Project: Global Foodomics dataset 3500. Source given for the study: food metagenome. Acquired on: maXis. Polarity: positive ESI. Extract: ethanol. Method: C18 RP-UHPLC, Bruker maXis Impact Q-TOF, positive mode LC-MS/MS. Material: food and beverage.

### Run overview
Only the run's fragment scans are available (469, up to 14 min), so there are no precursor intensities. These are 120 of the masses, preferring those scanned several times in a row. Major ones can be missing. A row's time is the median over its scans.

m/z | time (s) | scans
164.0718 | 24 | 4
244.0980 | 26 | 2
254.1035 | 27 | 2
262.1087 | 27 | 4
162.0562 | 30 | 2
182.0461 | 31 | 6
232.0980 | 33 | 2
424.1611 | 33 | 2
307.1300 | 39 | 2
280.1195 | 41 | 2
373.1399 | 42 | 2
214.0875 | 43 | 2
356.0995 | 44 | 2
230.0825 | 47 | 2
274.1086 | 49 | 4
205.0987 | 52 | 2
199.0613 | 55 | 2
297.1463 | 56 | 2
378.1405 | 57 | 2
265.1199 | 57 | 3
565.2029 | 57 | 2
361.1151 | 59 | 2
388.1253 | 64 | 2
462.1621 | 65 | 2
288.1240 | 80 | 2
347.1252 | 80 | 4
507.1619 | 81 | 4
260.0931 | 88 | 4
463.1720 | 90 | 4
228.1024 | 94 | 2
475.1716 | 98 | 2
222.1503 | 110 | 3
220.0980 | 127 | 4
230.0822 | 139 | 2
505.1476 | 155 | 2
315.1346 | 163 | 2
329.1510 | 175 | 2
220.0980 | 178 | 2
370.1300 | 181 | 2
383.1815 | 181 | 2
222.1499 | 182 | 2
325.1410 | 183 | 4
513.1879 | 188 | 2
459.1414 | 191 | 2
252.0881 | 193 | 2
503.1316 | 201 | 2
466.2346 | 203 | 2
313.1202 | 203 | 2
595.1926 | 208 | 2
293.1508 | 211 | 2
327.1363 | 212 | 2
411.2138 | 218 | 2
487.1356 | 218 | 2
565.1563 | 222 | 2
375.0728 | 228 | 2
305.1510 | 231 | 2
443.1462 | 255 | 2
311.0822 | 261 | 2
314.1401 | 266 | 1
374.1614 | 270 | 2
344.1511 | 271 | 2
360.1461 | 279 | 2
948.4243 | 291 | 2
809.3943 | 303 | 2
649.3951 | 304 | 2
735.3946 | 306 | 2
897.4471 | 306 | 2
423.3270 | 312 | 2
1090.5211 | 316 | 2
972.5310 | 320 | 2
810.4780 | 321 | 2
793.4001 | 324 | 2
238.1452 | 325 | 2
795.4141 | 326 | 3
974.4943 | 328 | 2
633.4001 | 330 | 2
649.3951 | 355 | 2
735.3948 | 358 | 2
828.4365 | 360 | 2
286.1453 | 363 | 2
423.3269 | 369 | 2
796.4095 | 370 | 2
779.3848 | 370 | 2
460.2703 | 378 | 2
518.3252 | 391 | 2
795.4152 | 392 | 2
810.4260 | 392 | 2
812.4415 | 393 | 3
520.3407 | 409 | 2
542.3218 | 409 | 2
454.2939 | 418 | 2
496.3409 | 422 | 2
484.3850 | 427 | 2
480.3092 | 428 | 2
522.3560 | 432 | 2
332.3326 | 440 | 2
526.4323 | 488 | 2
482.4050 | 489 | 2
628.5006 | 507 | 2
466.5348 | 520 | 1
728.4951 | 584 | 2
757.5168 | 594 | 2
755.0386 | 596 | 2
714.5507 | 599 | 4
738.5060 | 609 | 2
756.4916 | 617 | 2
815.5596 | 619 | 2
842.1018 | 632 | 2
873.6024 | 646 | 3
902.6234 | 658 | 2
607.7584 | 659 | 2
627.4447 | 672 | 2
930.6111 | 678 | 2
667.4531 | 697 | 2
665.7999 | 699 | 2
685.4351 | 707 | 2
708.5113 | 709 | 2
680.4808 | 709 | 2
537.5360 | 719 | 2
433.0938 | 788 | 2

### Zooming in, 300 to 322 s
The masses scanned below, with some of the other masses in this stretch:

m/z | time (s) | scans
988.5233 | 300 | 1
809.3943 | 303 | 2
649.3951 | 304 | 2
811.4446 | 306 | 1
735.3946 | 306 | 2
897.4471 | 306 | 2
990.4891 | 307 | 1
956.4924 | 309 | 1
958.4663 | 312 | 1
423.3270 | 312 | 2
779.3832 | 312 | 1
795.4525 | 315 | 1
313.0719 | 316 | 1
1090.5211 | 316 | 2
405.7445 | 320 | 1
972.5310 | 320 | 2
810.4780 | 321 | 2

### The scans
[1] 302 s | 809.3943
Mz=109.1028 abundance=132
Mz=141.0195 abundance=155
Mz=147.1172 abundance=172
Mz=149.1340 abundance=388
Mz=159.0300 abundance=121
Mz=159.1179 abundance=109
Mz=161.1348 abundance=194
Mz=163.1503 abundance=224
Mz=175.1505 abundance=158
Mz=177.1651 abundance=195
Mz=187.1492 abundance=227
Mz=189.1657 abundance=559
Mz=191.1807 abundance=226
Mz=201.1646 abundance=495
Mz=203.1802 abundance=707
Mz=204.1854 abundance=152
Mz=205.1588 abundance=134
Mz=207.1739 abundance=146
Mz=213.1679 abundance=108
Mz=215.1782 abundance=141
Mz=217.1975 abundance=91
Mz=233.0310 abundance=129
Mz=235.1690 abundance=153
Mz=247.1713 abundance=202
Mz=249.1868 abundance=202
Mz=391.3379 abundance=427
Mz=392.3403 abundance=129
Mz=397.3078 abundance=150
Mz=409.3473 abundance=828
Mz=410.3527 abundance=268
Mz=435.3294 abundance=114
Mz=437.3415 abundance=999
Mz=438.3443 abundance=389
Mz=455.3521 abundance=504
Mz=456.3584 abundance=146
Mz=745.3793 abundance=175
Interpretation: Best ion formula, uncertain: C41H61O16+.
Ranked candidates for C41H60O16 [M+H]+:
- CC1(C)CCC2(C(=O)O)CCC3(C)C(=CCC4C5(C)CCC(OC6OC(C(=O)O)C7OC(O)(C(=O)O)C(OCC(=O)O)OC7C6O)C(C)(CO)C5CCC43C)C2C1 (in silico) (13%)
- something else (87%)
Peaks:
- m/z 109.1028 C8H13+
- m/z 141.0195 C6H5O4+
- m/z 147.1172 C11H15+
- m/z 149.1340 C11H17+
- m/z 159.0300 C6H7O5+
- m/z 159.1179 C12H15+
- m/z 161.1348 C12H17+
- m/z 163.1503 C12H19+
- m/z 175.1505 C13H19+
- m/z 177.1651 C13H21+
- m/z 187.1492 C14H19+
- m/z 189.1657 C14H21+
- m/z 191.1807 C14H23+
- m/z 201.1646 C15H21+
- m/z 203.1802 C15H23+
- m/z 205.1588 C14H21O+
- m/z 207.1739 C14H23O+
- m/z 213.1679 C16H21+
- m/z 217.1975 C16H25+
- m/z 233.0310 C8H9O8+
- m/z 235.1690 C15H23O2+
- m/z 247.1713 C16H23O2+
- m/z 249.1868 C16H25O2+
- m/z 391.3379 C29H43+
- m/z 409.3473 C29H45O+
- m/z 435.3294 C30H43O2+
- m/z 437.3415 C30H45O2+
- m/z 455.3521 C30H47O3+
- m/z 745.3793 C40H57O13+ (loss of CH2O2 + H2O)

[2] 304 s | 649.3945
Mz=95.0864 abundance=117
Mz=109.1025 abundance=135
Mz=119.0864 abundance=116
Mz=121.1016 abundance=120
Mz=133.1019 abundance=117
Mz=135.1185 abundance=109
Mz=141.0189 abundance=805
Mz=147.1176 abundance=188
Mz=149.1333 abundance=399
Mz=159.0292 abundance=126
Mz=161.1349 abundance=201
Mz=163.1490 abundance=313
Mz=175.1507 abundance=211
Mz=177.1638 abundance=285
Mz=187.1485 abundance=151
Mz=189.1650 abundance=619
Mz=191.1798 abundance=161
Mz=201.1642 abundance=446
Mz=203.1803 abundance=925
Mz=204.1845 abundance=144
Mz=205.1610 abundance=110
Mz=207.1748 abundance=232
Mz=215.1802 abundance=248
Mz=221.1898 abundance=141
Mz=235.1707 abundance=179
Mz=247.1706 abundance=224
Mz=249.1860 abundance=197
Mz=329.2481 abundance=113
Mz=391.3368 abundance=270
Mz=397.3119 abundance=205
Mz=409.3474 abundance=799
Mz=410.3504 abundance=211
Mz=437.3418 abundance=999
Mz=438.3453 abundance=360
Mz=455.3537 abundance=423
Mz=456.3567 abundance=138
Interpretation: [M+H]+ of C36H56O10: CC1(C)CCC2(C(=O)O)CCC3(C)C(=CCC4C5(C)CCC(OC6OC(C(=O)O)C(O)C(O)C6O)C(C)(CO)C5CCC43C)C2C1, or an isomer much like it. Class: Prenol lipids.
Ranked candidates for C36H56O10 [M+H]+:
- CC1(C)CCC2(C(=O)O)CCC3(C)C(=CCC4C5(C)CCC(OC6OC(C(=O)O)C(O)C(O)C6O)C(C)(CO)C5CCC43C)C2C1 (24%)
- something else (76%)
Peaks:
- m/z 95.0864 C7H11+
- m/z 109.1025 C8H13+
- m/z 119.0864 C9H11+
- m/z 121.1016 C9H13+
- m/z 133.1019 C10H13+
- m/z 135.1185 C10H15+
- m/z 141.0189 C6H5O4+
- m/z 147.1176 C11H15+
- m/z 149.1333 C11H17+
- m/z 159.0292 C6H7O5+
- m/z 161.1349 C12H17+
- m/z 163.1490 C12H19+
- m/z 175.1507 C13H19+
- m/z 177.1638 C13H21+
- m/z 187.1485 C14H19+
- m/z 189.1650 C14H21+
- m/z 191.1798 C14H23+
- m/z 201.1642 C15H21+
- m/z 203.1803 C15H23+
- m/z 205.1610 C14H21O+
- m/z 207.1748 C14H23O+
- m/z 215.1802 C16H23+
- m/z 221.1898 C15H25O+
- m/z 235.1707 C15H23O2+
- m/z 247.1706 C16H23O2+
- m/z 249.1860 C16H25O2+
- m/z 329.2481 C22H33O2+
- m/z 391.3368 C29H43+
- m/z 397.3119 C27H41O2+
- m/z 409.3474 C29H45O+
- m/z 437.3418 C30H45O2+
- m/z 455.3537 C30H47O3+ (loss of C6H10O7)

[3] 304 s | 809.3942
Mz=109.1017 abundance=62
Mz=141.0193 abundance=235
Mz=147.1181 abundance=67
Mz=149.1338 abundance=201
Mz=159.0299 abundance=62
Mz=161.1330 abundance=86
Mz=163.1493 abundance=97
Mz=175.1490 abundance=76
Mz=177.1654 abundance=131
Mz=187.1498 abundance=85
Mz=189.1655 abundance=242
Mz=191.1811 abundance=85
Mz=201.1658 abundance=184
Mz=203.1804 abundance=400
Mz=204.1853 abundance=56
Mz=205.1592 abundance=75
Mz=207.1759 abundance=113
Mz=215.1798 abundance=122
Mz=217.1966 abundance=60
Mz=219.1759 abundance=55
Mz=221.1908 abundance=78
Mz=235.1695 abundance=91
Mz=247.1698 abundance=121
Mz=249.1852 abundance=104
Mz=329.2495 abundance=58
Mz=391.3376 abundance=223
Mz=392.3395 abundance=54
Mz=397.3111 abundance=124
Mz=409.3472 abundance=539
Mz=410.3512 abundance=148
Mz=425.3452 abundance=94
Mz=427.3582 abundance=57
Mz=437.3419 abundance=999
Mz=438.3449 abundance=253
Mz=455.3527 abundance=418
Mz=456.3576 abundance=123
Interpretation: Best ion formula, uncertain: C41H61O16+.
Ranked candidates for C41H60O16 [M+H]+:
- CC1(C)CCC2(C(=O)O)CCC3(C)C(=CCC4C5(C)CCC(OC6OC(C(=O)O)C7OC(O)(C(=O)O)C(OCC(=O)O)OC7C6O)C(C)(CO)C5CCC43C)C2C1 (in silico) (13%)
- something else (87%)
Peaks:
- m/z 109.1017 C8H13+
- m/z 141.0193 C6H5O4+
- m/z 147.1181 C11H15+
- m/z 149.1338 C11H17+
- m/z 159.0299 C6H7O5+
- m/z 161.1330 C12H17+
- m/z 163.1493 C12H19+
- m/z 175.1490 C13H19+
- m/z 177.1654 C13H21+
- m/z 187.1498 C14H19+
- m/z 189.1655 C14H21+
- m/z 191.1811 C14H23+
- m/z 201.1658 C15H21+
- m/z 203.1804 C15H23+
- m/z 205.1592 C14H21O+
- m/z 207.1759 C14H23O+
- m/z 215.1798 C16H23+
- m/z 217.1966 C16H25+
- m/z 219.1759 C15H23O+
- m/z 221.1908 C15H25O+
- m/z 235.1695 C15H23O2+
- m/z 247.1698 C16H23O2+
- m/z 249.1852 C16H25O2+
- m/z 329.2495 C22H33O2+
- m/z 391.3376 C29H43+
- m/z 397.3111 C27H41O2+
- m/z 409.3472 C29H45O+
- m/z 425.3452 C29H45O2+
- m/z 427.3582 C29H47O2+
- m/z 437.3419 C30H45O2+
- m/z 455.3527 C30H47O3+

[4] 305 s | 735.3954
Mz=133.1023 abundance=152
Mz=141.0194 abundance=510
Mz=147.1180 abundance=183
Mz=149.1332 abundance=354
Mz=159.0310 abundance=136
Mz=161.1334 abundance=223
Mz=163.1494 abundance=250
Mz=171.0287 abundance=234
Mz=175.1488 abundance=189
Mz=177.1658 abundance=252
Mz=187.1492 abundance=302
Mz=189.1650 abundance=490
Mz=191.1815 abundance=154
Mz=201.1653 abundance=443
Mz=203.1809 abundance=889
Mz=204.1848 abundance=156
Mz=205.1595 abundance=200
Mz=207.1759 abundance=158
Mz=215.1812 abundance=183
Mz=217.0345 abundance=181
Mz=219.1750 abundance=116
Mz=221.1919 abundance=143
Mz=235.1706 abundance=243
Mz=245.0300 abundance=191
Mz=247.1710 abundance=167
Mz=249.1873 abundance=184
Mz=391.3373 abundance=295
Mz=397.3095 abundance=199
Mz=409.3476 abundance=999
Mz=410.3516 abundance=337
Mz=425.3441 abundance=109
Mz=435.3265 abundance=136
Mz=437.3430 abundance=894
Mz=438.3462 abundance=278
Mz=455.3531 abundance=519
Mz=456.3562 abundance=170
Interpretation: Ion C39H59O13+, likely [M+H]+ of C39H58O13; structure open. Class: Prenol lipids.
Peaks:
- m/z 133.1023 C10H13+
- m/z 141.0194 C6H5O4+
- m/z 147.1180 C11H15+
- m/z 149.1332 C11H17+
- m/z 159.0310 C6H7O5+
- m/z 161.1334 C12H17+
- m/z 163.1494 C12H19+
- m/z 171.0287 C7H7O5+
- m/z 175.1488 C13H19+
- m/z 177.1658 C13H21+
- m/z 187.1492 C14H19+
- m/z 189.1650 C14H21+
- m/z 191.1815 C14H23+
- m/z 201.1653 C15H21+
- m/z 203.1809 C15H23+
- m/z 205.1595 C14H21O+
- m/z 207.1759 C14H23O+
- m/z 215.1812 C16H23+
- m/z 217.0345 C8H9O7+
- m/z 219.1750 C15H23O+
- m/z 221.1919 C15H25O+
- m/z 235.1706 C15H23O2+
- m/z 245.0300 C9H9O8+
- m/z 247.1710 C16H23O2+
- m/z 249.1873 C16H25O2+
- m/z 391.3373 C29H43+
- m/z 397.3095 C27H41O2+
- m/z 409.3476 C29H45O+
- m/z 425.3441 C29H45O2+
- m/z 435.3265 C30H43O2+
- m/z 437.3430 C30H45O2+
- m/z 455.3531 C30H47O3+

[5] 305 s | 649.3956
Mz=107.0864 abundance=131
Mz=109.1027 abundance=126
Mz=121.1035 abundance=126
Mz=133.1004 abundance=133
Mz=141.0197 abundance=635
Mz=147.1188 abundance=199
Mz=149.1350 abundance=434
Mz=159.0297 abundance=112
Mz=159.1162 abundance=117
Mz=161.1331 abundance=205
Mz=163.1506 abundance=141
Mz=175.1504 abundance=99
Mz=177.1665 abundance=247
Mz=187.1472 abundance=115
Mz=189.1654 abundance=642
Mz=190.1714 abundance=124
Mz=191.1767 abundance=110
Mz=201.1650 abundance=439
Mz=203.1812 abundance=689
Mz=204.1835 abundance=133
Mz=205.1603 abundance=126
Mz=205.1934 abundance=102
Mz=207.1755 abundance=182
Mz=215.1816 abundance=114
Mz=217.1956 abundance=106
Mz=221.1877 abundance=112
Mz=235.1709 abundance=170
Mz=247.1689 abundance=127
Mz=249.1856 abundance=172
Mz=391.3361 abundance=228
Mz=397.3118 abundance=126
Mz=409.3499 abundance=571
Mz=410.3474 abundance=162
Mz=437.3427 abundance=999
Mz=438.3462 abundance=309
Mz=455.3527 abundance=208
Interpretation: [M+H]+ of C36H56O10: CC1(C)CCC2(C(=O)O)CCC3(C)C(=CCC4C5(C)CCC(OC6OC(C(=O)O)C(O)C(O)C6O)C(C)(CO)C5CCC43C)C2C1, or an isomer much like it. Class: Prenol lipids.
Ranked candidates for C36H56O10 [M+H]+:
- CC1(C)CCC2(C(=O)O)CCC3(C)C(=CCC4C5(C)CCC(OC6OC(C(=O)O)C(O)C(O)C6O)C(C)(CO)C5CCC43C)C2C1 (24%)
- something else (76%)
Peaks:
- m/z 107.0864 C8H11+
- m/z 109.1027 C8H13+
- m/z 121.1035 C9H13+
- m/z 133.1004 C10H13+
- m/z 141.0197 C6H5O4+
- m/z 147.1188 C11H15+
- m/z 149.1350 C11H17+
- m/z 159.0297 C6H7O5+
- m/z 159.1162 C12H15+
- m/z 161.1331 C12H17+
- m/z 163.1506 C12H19+
- m/z 175.1504 C13H19+
- m/z 177.1665 C13H21+
- m/z 189.1654 C14H21+
- m/z 201.1650 C15H21+
- m/z 203.1812 C15H23+
- m/z 205.1603 C14H21O+
- m/z 207.1755 C14H23O+
- m/z 215.1816 C16H23+
- m/z 217.1956 C16H25+
- m/z 235.1709 C15H23O2+
- m/z 247.1689 C16H23O2+
- m/z 249.1856 C16H25O2+
- m/z 391.3361 C29H43+
- m/z 397.3118 C27H41O2+
- m/z 409.3499 C29H45O+
- m/z 437.3427 C30H45O2+
- m/z 455.3527 C30H47O3+ (loss of C6H10O7)

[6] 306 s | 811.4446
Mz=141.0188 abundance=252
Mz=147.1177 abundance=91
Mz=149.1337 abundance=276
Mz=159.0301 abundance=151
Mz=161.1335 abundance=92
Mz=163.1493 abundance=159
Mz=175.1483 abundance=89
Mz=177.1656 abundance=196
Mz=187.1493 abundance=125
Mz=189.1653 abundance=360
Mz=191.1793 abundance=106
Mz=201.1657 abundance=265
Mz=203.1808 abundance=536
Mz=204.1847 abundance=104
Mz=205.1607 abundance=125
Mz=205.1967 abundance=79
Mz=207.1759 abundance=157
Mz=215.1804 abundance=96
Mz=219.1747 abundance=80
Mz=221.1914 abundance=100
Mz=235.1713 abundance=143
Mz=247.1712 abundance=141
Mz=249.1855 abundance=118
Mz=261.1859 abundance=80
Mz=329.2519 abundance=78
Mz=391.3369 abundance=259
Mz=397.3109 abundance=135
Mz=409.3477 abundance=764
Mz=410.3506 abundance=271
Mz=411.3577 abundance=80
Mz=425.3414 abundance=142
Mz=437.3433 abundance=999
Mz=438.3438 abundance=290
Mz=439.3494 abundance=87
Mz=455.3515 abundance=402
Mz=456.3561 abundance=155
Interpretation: Ion C42H67O15+, likely [M+H]+ of C42H66O15; structure open. Class: Prenol lipids.
Peaks:
- m/z 141.0188 C6H5O4+
- m/z 147.1177 C11H15+
- m/z 149.1337 C11H17+
- m/z 159.0301 C6H7O5+
- m/z 161.1335 C12H17+
- m/z 163.1493 C12H19+
- m/z 175.1483 C13H19+
- m/z 177.1656 C13H21+
- m/z 187.1493 C14H19+
- m/z 189.1653 C14H21+
- m/z 191.1793 C14H23+
- m/z 201.1657 C15H21+
- m/z 203.1808 C15H23+
- m/z 205.1607 C14H21O+
- m/z 205.1967 C15H25+
- m/z 207.1759 C14H23O+
- m/z 215.1804 C16H23+
- m/z 219.1747 C15H23O+
- m/z 221.1914 C15H25O+
- m/z 235.1713 C15H23O2+
- m/z 247.1712 C16H23O2+
- m/z 249.1855 C16H25O2+
- m/z 261.1859 C17H25O2+
- m/z 329.2519 C22H33O2+
- m/z 391.3369 C29H43+
- m/z 397.3109 C27H41O2+
- m/z 409.3477 C29H45O+
- m/z 425.3414 C29H45O2+
- m/z 437.3433 C30H45O2+
- m/z 455.3515 C30H47O3+

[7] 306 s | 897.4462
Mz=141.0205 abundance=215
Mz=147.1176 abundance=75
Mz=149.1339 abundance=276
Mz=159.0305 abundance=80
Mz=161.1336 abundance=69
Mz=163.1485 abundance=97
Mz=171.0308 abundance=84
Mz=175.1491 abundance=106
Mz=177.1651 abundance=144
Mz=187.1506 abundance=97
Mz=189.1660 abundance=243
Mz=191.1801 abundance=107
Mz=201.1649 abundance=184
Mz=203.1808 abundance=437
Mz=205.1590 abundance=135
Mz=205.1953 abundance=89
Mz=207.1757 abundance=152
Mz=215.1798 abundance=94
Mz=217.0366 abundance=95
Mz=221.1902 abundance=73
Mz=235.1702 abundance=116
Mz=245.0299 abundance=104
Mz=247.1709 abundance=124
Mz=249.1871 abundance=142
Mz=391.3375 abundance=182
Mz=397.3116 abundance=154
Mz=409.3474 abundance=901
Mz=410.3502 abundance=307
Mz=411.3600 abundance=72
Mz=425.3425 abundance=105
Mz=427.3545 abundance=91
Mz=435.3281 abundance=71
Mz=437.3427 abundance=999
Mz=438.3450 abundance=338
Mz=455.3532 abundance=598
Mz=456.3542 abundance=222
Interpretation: Best ion formula, uncertain: C45H69O18+. Class: Prenol lipids.
Peaks:
- m/z 141.0205 C6H5O4+
- m/z 147.1176 C11H15+
- m/z 149.1339 C11H17+
- m/z 159.0305 C6H7O5+
- m/z 161.1336 C12H17+
- m/z 163.1485 C12H19+
- m/z 171.0308 C7H7O5+
- m/z 175.1491 C13H19+
- m/z 177.1651 C13H21+
- m/z 187.1506 C14H19+
- m/z 189.1660 C14H21+
- m/z 191.1801 C14H23+
- m/z 201.1649 C15H21+
- m/z 203.1808 C15H23+
- m/z 205.1590 C14H21O+
- m/z 205.1953 C15H25+
- m/z 207.1757 C14H23O+
- m/z 215.1798 C16H23+
- m/z 217.0366 C8H9O7+
- m/z 221.1902 C15H25O+
- m/z 235.1702 C15H23O2+
- m/z 245.0299 C9H9O8+
- m/z 247.1709 C16H23O2+
- m/z 249.1871 C16H25O2+
- m/z 391.3375 C29H43+
- m/z 397.3116 C27H41O2+
- m/z 409.3474 C29H45O+
- m/z 425.3425 C29H45O2+
- m/z 435.3281 C30H43O2+
- m/z 437.3427 C30H45O2+
- m/z 455.3532 C30H47O3+

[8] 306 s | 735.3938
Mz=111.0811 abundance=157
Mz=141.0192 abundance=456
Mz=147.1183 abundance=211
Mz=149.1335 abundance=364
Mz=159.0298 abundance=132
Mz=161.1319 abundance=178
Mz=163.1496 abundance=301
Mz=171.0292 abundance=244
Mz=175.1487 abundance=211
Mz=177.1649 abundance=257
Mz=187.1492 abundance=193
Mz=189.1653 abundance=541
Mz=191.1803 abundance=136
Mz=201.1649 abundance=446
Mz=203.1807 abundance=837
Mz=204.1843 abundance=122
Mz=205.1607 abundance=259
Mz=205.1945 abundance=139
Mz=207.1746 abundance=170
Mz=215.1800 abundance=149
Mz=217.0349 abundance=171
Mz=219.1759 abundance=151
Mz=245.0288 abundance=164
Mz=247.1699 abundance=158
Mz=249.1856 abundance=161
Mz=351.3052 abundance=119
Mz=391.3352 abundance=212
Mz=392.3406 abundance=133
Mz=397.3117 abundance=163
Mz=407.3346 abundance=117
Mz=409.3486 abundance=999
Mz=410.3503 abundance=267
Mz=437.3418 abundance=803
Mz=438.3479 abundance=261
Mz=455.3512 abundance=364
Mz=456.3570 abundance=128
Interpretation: Ion C39H59O13+, likely [M+H]+ of C39H58O13; structure open. Class: Prenol lipids.
Peaks:
- m/z 111.0811 C7H11O+
- m/z 141.0192 C6H5O4+
- m/z 147.1183 C11H15+
- m/z 149.1335 C11H17+
- m/z 159.0298 C6H7O5+
- m/z 161.1319 C12H17+
- m/z 163.1496 C12H19+
- m/z 171.0292 C7H7O5+
- m/z 175.1487 C13H19+
- m/z 177.1649 C13H21+
- m/z 187.1492 C14H19+
- m/z 189.1653 C14H21+
- m/z 191.1803 C14H23+
- m/z 201.1649 C15H21+
- m/z 203.1807 C15H23+
- m/z 205.1607 C14H21O+
- m/z 205.1945 C15H25+
- m/z 207.1746 C14H23O+
- m/z 215.1800 C16H23+
- m/z 217.0349 C8H9O7+
- m/z 219.1759 C15H23O+
- m/z 245.0288 C9H9O8+
- m/z 247.1699 C16H23O2+
- m/z 249.1856 C16H25O2+
- m/z 351.3052 C26H39+
- m/z 391.3352 C29H43+
- m/z 397.3117 C27H41O2+
- m/z 407.3346 C29H43O+
- m/z 409.3486 C29H45O+
- m/z 437.3418 C30H45O2+
- m/z 455.3512 C30H47O3+

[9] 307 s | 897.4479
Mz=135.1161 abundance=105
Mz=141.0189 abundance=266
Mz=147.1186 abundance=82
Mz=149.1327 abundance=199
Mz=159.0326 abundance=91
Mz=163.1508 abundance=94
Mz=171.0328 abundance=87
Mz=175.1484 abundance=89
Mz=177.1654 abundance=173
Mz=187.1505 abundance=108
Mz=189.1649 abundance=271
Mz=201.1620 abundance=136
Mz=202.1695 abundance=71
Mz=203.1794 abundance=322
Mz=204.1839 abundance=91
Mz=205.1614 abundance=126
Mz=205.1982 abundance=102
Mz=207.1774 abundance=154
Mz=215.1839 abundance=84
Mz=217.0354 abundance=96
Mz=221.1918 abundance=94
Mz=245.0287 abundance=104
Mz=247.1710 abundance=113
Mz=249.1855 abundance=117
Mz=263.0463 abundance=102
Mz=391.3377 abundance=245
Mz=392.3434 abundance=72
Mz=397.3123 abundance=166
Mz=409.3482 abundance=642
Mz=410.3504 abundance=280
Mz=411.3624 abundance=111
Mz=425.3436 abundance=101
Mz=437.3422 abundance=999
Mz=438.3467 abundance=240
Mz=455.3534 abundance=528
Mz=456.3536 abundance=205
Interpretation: Best ion formula, uncertain: C45H69O18+. Class: Prenol lipids.
Peaks:
- m/z 135.1161 C10H15+
- m/z 141.0189 C6H5O4+
- m/z 147.1186 C11H15+
- m/z 149.1327 C11H17+
- m/z 163.1508 C12H19+
- m/z 175.1484 C13H19+
- m/z 177.1654 C13H21+
- m/z 187.1505 C14H19+
- m/z 189.1649 C14H21+
- m/z 203.1794 C15H23+
- m/z 205.1614 C14H21O+
- m/z 205.1982 C15H25+
- m/z 207.1774 C14H23O+
- m/z 217.0354 C8H9O7+
- m/z 221.1918 C15H25O+
- m/z 245.0287 C9H9O8+
- m/z 247.1710 C16H23O2+
- m/z 249.1855 C16H25O2+
- m/z 391.3377 C29H43+
- m/z 397.3123 C27H41O2+
- m/z 409.3482 C29H45O+
- m/z 411.3624 C29H47O+
- m/z 425.3436 C29H45O2+
- m/z 437.3422 C30H45O2+
- m/z 455.3534 C30H47O3+

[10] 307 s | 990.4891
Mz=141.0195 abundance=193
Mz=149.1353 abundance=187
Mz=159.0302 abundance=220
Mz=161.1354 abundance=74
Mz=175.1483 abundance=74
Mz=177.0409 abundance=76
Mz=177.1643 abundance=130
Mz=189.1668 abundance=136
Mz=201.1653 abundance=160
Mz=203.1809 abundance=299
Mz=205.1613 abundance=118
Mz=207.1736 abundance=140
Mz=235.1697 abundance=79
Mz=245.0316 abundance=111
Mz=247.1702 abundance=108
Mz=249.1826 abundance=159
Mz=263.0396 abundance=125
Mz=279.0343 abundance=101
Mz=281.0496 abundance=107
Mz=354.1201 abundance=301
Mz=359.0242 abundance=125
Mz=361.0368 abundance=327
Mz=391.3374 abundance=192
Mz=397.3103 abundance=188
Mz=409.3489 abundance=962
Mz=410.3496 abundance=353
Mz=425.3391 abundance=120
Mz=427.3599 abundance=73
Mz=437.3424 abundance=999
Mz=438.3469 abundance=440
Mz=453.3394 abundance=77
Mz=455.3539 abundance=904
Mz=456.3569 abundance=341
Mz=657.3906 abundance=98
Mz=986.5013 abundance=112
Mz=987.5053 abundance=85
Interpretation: Ion formula C47H76NO21+; adduct and structure open. Class: Prenol lipids.
Peaks:
- m/z 141.0195 C6H5O4+
- m/z 149.1353 C11H17+
- m/z 159.0302 C6H7O5+
- m/z 161.1354 C12H17+
- m/z 175.1483 C13H19+
- m/z 177.0409 C6H9O6+
- m/z 177.1643 C13H21+
- m/z 189.1668 C14H21+
- m/z 201.1653 C15H21+
- m/z 203.1809 C15H23+
- m/z 205.1613 C14H21O+
- m/z 207.1736 C14H23O+
- m/z 235.1697 C15H23O2+
- m/z 245.0316 C9H9O8+
- m/z 247.1702 C16H23O2+
- m/z 263.0396 C9H11O9+
- m/z 354.1201 C16H20NO8+
- m/z 391.3374 C29H43+
- m/z 397.3103 C27H41O2+
- m/z 409.3489 C29H45O+
- m/z 427.3599 C29H47O2+
- m/z 437.3424 C30H45O2+
- m/z 453.3394 C30H45O3+
- m/z 455.3539 C30H47O3+
- m/z 657.3906 C34H57O12+

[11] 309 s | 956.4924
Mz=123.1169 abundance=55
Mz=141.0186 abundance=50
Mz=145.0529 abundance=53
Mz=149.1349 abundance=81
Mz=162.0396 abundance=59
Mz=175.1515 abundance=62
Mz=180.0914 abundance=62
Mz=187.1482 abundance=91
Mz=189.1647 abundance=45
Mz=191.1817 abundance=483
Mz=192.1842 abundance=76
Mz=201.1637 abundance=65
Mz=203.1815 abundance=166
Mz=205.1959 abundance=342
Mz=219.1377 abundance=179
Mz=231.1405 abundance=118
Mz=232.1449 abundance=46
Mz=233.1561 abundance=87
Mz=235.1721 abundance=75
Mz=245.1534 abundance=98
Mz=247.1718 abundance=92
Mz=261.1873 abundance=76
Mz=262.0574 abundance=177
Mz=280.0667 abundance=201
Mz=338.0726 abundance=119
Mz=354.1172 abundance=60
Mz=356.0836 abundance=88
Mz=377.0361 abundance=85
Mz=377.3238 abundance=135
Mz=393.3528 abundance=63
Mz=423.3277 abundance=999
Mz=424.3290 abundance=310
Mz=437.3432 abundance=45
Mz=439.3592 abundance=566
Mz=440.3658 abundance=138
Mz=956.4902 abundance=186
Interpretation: Best ion formula, uncertain: C47H74NO19+. Class: Prenol lipids.
Peaks:
- m/z 123.1169 C9H15+
- m/z 141.0186 C6H5O4+
- m/z 149.1349 C11H17+
- m/z 162.0396 C5H8NO5+
- m/z 175.1515 C13H19+
- m/z 187.1482 C14H19+
- m/z 189.1647 C14H21+
- m/z 191.1817 C14H23+
- m/z 201.1637 C15H21+
- m/z 203.1815 C15H23+
- m/z 205.1959 C15H25+
- m/z 219.1377 C14H19O2+
- m/z 231.1405 C15H19O2+
- m/z 233.1561 C15H21O2+
- m/z 235.1721 C15H23O2+
- m/z 245.1534 C16H21O2+
- m/z 247.1718 C16H23O2+
- m/z 261.1873 C17H25O2+
- m/z 262.0574 C9H12NO8+
- m/z 280.0667 C9H14NO9+
- m/z 338.0726 C11H16NO11+
- m/z 356.0836 C11H18NO12+
- m/z 377.3238 C28H41+
- m/z 393.3528 C29H45+
- m/z 423.3277 C29H43O2+
- m/z 437.3432 C30H45O2+
- m/z 439.3592 C30H47O2+
- m/z 956.4902 C47H74NO19+ precursor

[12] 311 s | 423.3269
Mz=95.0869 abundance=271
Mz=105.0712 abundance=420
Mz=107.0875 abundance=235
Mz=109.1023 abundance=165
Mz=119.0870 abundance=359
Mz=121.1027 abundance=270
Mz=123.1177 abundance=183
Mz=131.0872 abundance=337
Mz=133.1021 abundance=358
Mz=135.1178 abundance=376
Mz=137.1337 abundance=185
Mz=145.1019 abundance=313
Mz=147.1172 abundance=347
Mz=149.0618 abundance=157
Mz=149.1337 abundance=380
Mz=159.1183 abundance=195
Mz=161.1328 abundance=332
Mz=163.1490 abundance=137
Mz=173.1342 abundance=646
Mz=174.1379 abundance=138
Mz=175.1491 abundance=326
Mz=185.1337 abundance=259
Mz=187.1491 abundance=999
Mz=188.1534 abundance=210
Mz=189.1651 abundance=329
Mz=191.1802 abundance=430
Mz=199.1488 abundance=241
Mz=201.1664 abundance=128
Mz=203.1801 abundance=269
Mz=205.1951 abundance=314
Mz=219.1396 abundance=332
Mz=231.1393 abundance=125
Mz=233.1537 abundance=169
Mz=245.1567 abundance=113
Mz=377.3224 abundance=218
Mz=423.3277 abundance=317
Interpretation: Ion formula C29H43O2+; adduct and structure open. May be an in-source fragment.
Peaks:
- m/z 95.0869 C7H11+
- m/z 105.0712 C8H9+
- m/z 107.0875 C8H11+
- m/z 109.1023 C8H13+
- m/z 119.0870 C9H11+
- m/z 121.1027 C9H13+
- m/z 123.1177 C9H15+
- m/z 131.0872 C10H11+
- m/z 133.1021 C10H13+
- m/z 135.1178 C10H15+
- m/z 137.1337 C10H17+
- m/z 145.1019 C11H13+
- m/z 147.1172 C11H15+
- m/z 149.0618 C9H9O2+
- m/z 149.1337 C11H17+
- m/z 159.1183 C12H15+
- m/z 161.1328 C12H17+
- m/z 163.1490 C12H19+
- m/z 173.1342 C13H17+
- m/z 175.1491 C13H19+
- m/z 185.1337 C14H17+
- m/z 187.1491 C14H19+
- m/z 189.1651 C14H21+
- m/z 191.1802 C14H23+
- m/z 199.1488 C15H19+
- m/z 201.1664 C15H21+
- m/z 203.1801 C15H23+
- m/z 205.1951 C15H25+
- m/z 219.1396 C14H19O2+
- m/z 231.1393 C15H19O2+ (loss of C14H24)
- m/z 233.1537 C15H21O2+ (loss of C14H22)
- m/z 245.1567 C16H21O2+ (loss of C13H22)
- m/z 377.3224 C28H41+ (loss of CH2O2)
- m/z 423.3277 C29H43O2+ precursor

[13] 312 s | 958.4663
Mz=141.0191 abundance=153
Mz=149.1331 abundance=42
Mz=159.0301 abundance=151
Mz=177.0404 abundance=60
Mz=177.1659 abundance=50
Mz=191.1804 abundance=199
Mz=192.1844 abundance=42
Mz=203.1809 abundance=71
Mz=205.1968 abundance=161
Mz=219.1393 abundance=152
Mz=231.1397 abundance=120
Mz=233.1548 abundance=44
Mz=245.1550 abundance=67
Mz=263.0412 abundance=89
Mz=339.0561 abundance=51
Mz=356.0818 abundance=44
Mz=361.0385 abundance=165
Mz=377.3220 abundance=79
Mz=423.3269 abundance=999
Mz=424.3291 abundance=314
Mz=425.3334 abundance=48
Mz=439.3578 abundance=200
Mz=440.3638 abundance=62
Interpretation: Ion C46H72NO20+, likely [M+NH4]+ of C46H68O20; structure open.
Ranked candidates for C46H68O20 [M+NH4]+:
- Betavulgaroside VIII, C=C1CCC2(C(=O)OC3OC(CO)C(O)C(O)C3O)CCC3(C)C(=CCC4C5(C)CCC(OC6OC(C(=O)O)C(O)C(OC(OCC(=O)O)C(O)C(=O)O)C6O)C(C)(C)C5CCC43C)C2C1 (28%)
- something else (72%)
Peaks:
- m/z 141.0191 C6H5O4+
- m/z 149.1331 C11H17+
- m/z 159.0301 C6H7O5+
- m/z 177.0404 C6H9O6+
- m/z 177.1659 C13H21+
- m/z 191.1804 C14H23+
- m/z 203.1809 C15H23+
- m/z 205.1968 C15H25+
- m/z 219.1393 C14H19O2+
- m/z 231.1397 C15H19O2+
- m/z 233.1548 C15H21O2+
- m/z 245.1550 C16H21O2+
- m/z 263.0412 C9H11O9+
- m/z 377.3220 C28H41+
- m/z 423.3269 C29H43O2+
- m/z 439.3578 C30H47O2+

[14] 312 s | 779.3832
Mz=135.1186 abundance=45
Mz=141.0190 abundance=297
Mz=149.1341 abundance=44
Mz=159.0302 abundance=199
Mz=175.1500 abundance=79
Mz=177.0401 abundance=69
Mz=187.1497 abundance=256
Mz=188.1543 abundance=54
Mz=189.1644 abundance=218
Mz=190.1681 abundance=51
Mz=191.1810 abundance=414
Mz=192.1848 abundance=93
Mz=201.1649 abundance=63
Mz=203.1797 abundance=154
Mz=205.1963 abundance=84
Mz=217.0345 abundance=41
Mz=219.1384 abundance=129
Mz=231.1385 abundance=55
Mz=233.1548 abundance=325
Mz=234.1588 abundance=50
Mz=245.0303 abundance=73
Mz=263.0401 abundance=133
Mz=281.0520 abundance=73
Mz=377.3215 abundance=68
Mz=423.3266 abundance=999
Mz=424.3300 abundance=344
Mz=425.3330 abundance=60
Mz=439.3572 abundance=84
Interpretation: Best ion formula, uncertain: C40H59O15+.
Peaks:
- m/z 135.1186 C10H15+
- m/z 141.0190 C6H5O4+
- m/z 149.1341 C11H17+
- m/z 159.0302 C6H7O5+
- m/z 175.1500 C13H19+
- m/z 177.0401 C6H9O6+
- m/z 187.1497 C14H19+
- m/z 189.1644 C14H21+
- m/z 191.1810 C14H23+
- m/z 201.1649 C15H21+
- m/z 203.1797 C15H23+
- m/z 205.1963 C15H25+
- m/z 217.0345 C8H9O7+
- m/z 219.1384 C14H19O2+
- m/z 231.1385 C15H19O2+
- m/z 233.1548 C15H21O2+
- m/z 245.0303 C9H9O8+
- m/z 263.0401 C9H11O9+
- m/z 281.0520 C9H13O10+
- m/z 377.3215 C28H41+
- m/z 423.3266 C29H43O2+
- m/z 439.3572 C30H47O2+

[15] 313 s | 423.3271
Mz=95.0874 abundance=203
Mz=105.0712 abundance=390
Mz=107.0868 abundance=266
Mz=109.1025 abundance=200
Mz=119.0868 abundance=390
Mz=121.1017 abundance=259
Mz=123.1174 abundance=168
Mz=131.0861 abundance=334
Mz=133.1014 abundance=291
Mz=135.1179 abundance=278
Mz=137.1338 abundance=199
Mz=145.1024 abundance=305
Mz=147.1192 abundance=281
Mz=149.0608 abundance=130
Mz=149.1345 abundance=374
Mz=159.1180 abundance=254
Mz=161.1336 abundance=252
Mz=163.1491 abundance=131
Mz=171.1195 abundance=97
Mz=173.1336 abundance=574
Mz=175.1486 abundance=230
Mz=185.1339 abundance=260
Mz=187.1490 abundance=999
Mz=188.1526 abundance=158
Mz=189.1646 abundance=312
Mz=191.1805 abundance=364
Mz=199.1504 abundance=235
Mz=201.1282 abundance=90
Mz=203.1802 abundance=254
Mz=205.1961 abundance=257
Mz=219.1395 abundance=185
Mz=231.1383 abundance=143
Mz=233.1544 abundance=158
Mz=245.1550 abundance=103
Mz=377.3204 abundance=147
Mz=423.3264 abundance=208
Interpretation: Ion formula C29H43O2+; adduct and structure open. May be an in-source fragment.
Peaks:
- m/z 95.0874 C7H11+
- m/z 105.0712 C8H9+
- m/z 107.0868 C8H11+
- m/z 109.1025 C8H13+
- m/z 119.0868 C9H11+
- m/z 121.1017 C9H13+
- m/z 123.1174 C9H15+
- m/z 131.0861 C10H11+
- m/z 133.1014 C10H13+
- m/z 135.1179 C10H15+
- m/z 137.1338 C10H17+
- m/z 145.1024 C11H13+
- m/z 147.1192 C11H15+
- m/z 149.0608 C9H9O2+
- m/z 149.1345 C11H17+
- m/z 159.1180 C12H15+
- m/z 161.1336 C12H17+
- m/z 163.1491 C12H19+
- m/z 171.1195 C13H15+
- m/z 173.1336 C13H17+
- m/z 175.1486 C13H19+
- m/z 185.1339 C14H17+
- m/z 187.1490 C14H19+
- m/z 189.1646 C14H21+
- m/z 191.1805 C14H23+
- m/z 199.1504 C15H19+
- m/z 201.1282 C14H17O+
- m/z 203.1802 C15H23+
- m/z 205.1961 C15H25+
- m/z 219.1395 C14H19O2+
- m/z 231.1383 C15H19O2+ (loss of C14H24)
- m/z 233.1544 C15H21O2+ (loss of C14H22)
- m/z 245.1550 C16H21O2+ (loss of C13H22)
- m/z 377.3204 C28H41+ (loss of CH2O2)
- m/z 423.3264 C29H43O2+ precursor

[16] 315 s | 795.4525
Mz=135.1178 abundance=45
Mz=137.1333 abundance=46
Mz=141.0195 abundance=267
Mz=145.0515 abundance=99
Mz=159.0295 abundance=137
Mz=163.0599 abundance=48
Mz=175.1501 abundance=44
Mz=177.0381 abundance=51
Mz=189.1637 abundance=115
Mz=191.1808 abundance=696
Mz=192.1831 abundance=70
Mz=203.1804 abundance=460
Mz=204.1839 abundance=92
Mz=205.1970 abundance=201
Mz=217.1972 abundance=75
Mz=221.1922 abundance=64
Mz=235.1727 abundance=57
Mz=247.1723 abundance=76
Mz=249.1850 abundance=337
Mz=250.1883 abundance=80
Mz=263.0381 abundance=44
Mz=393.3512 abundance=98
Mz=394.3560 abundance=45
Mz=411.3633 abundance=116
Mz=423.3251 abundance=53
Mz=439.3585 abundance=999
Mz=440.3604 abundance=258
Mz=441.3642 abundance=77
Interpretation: [M+H]+ of C42H66O14. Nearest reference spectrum Wedelin, CC1(C)CCC2(C(=O)OC3OC(CO)C(O)C(O)C3O)CCC3(C)C(=CCC4C5(C)CCC(OC6OC(C(=O)O)C(O)C(O)C6O)C(C)(C)C5CCC43C)C2C1; the fit is partial, so an isomer is as likely. Could also be Olean-12-en-28-oic acid, 3-[(3-O-beta-D-glucopyranosyl-beta-D-glucopyranuronosyl)oxy]-, (3beta)- (CC1(C)CCC2(C(=O)O)CCC3(C)C(=CCC4C5(C)CCC(OC6OC(C(=O)O)C(O)C(OC7OC(CO)C(O)C(O)C7O)C6O)C(C)(C)C5CCC43C)C2C1). Belongs to Lipids and lipid-like molecules > Prenol lipids.
Peaks:
- m/z 135.1178 C10H15+
- m/z 137.1333 C10H17+
- m/z 141.0195 C6H5O4+
- m/z 145.0515 C6H9O4+
- m/z 159.0295 C6H7O5+
- m/z 163.0599 C6H11O5+
- m/z 175.1501 C13H19+
- m/z 189.1637 C14H21+
- m/z 191.1808 C14H23+
- m/z 203.1804 C15H23+
- m/z 205.1970 C15H25+
- m/z 217.1972 C16H25+
- m/z 235.1727 C15H23O2+
- m/z 247.1723 C16H23O2+
- m/z 249.1850 C16H25O2+
- m/z 393.3512 C29H45+
- m/z 439.3585 C30H47O2+

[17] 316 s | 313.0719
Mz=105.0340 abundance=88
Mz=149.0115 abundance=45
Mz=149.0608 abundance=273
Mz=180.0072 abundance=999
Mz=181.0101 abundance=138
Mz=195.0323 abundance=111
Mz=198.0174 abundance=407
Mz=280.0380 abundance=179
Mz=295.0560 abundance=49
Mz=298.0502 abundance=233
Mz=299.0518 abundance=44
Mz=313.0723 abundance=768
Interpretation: Ion C17H13O6+, likely [M+H]+ of C17H12O6; structure open.
Ranked candidates for C17H12O6 [M+H]+:
- Betavulgarin, COc1c2c(cc3occ(-c4ccccc4O)c(=O)c13)OCO2 (49%)
- something else (51%)
Peaks:
- m/z 105.0340 C7H5O+
- m/z 149.0608 C9H9O2+ (loss of C8H4O4)
- m/z 195.0323 C9H7O5+ (loss of C8H6O)
- m/z 313.0723 C17H13O6+ precursor

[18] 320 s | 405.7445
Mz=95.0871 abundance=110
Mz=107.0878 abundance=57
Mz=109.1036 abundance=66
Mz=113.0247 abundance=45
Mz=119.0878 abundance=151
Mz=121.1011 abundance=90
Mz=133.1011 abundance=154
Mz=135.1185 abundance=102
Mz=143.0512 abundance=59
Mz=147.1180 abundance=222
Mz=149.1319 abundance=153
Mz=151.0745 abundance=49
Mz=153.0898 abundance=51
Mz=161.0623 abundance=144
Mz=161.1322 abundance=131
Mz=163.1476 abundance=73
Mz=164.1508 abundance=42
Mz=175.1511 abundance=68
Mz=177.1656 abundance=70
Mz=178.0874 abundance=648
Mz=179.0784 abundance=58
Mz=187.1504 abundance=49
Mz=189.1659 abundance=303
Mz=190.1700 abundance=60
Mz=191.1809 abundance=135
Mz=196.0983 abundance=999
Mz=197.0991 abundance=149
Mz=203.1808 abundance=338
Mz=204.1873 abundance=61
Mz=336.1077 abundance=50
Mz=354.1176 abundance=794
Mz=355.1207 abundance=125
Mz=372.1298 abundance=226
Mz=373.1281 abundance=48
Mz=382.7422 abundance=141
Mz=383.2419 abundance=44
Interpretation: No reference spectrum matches. No confident formula. Small ions: 135.1185 C10H15+, 109.1036 C8H13+, 107.0878 C8H11+, 95.0871 C7H11+.

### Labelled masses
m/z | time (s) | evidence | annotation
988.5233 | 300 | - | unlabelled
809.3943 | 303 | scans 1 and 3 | tentatively C41H61O16+
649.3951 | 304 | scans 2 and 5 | CC1(C)CCC2(C(=O)O)CCC3(C)C(=CCC4C5(C)CCC(OC6OC(C(=O)O)C(O)C(O)C6O)C(C)(CO)C5CCC43C)C2C1 or an isomer, C36H56O10 [M+H]+
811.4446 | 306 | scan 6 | probably C42H66O15 [M+H]+
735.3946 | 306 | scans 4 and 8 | probably C39H58O13 [M+H]+
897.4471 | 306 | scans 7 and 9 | tentatively C45H69O18+
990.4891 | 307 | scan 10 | C47H76NO21+
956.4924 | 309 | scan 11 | tentatively C47H74NO19+
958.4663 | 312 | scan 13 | probably C46H68O20 [M+NH4]+
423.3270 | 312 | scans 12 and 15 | C29H43O2+
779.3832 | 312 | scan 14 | tentatively C40H59O15+
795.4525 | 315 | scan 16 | tentatively Wedelin or an isomer, C42H66O14 [M+H]+
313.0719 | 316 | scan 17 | probably C17H12O6 [M+H]+
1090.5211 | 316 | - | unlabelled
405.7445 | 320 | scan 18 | unlabelled
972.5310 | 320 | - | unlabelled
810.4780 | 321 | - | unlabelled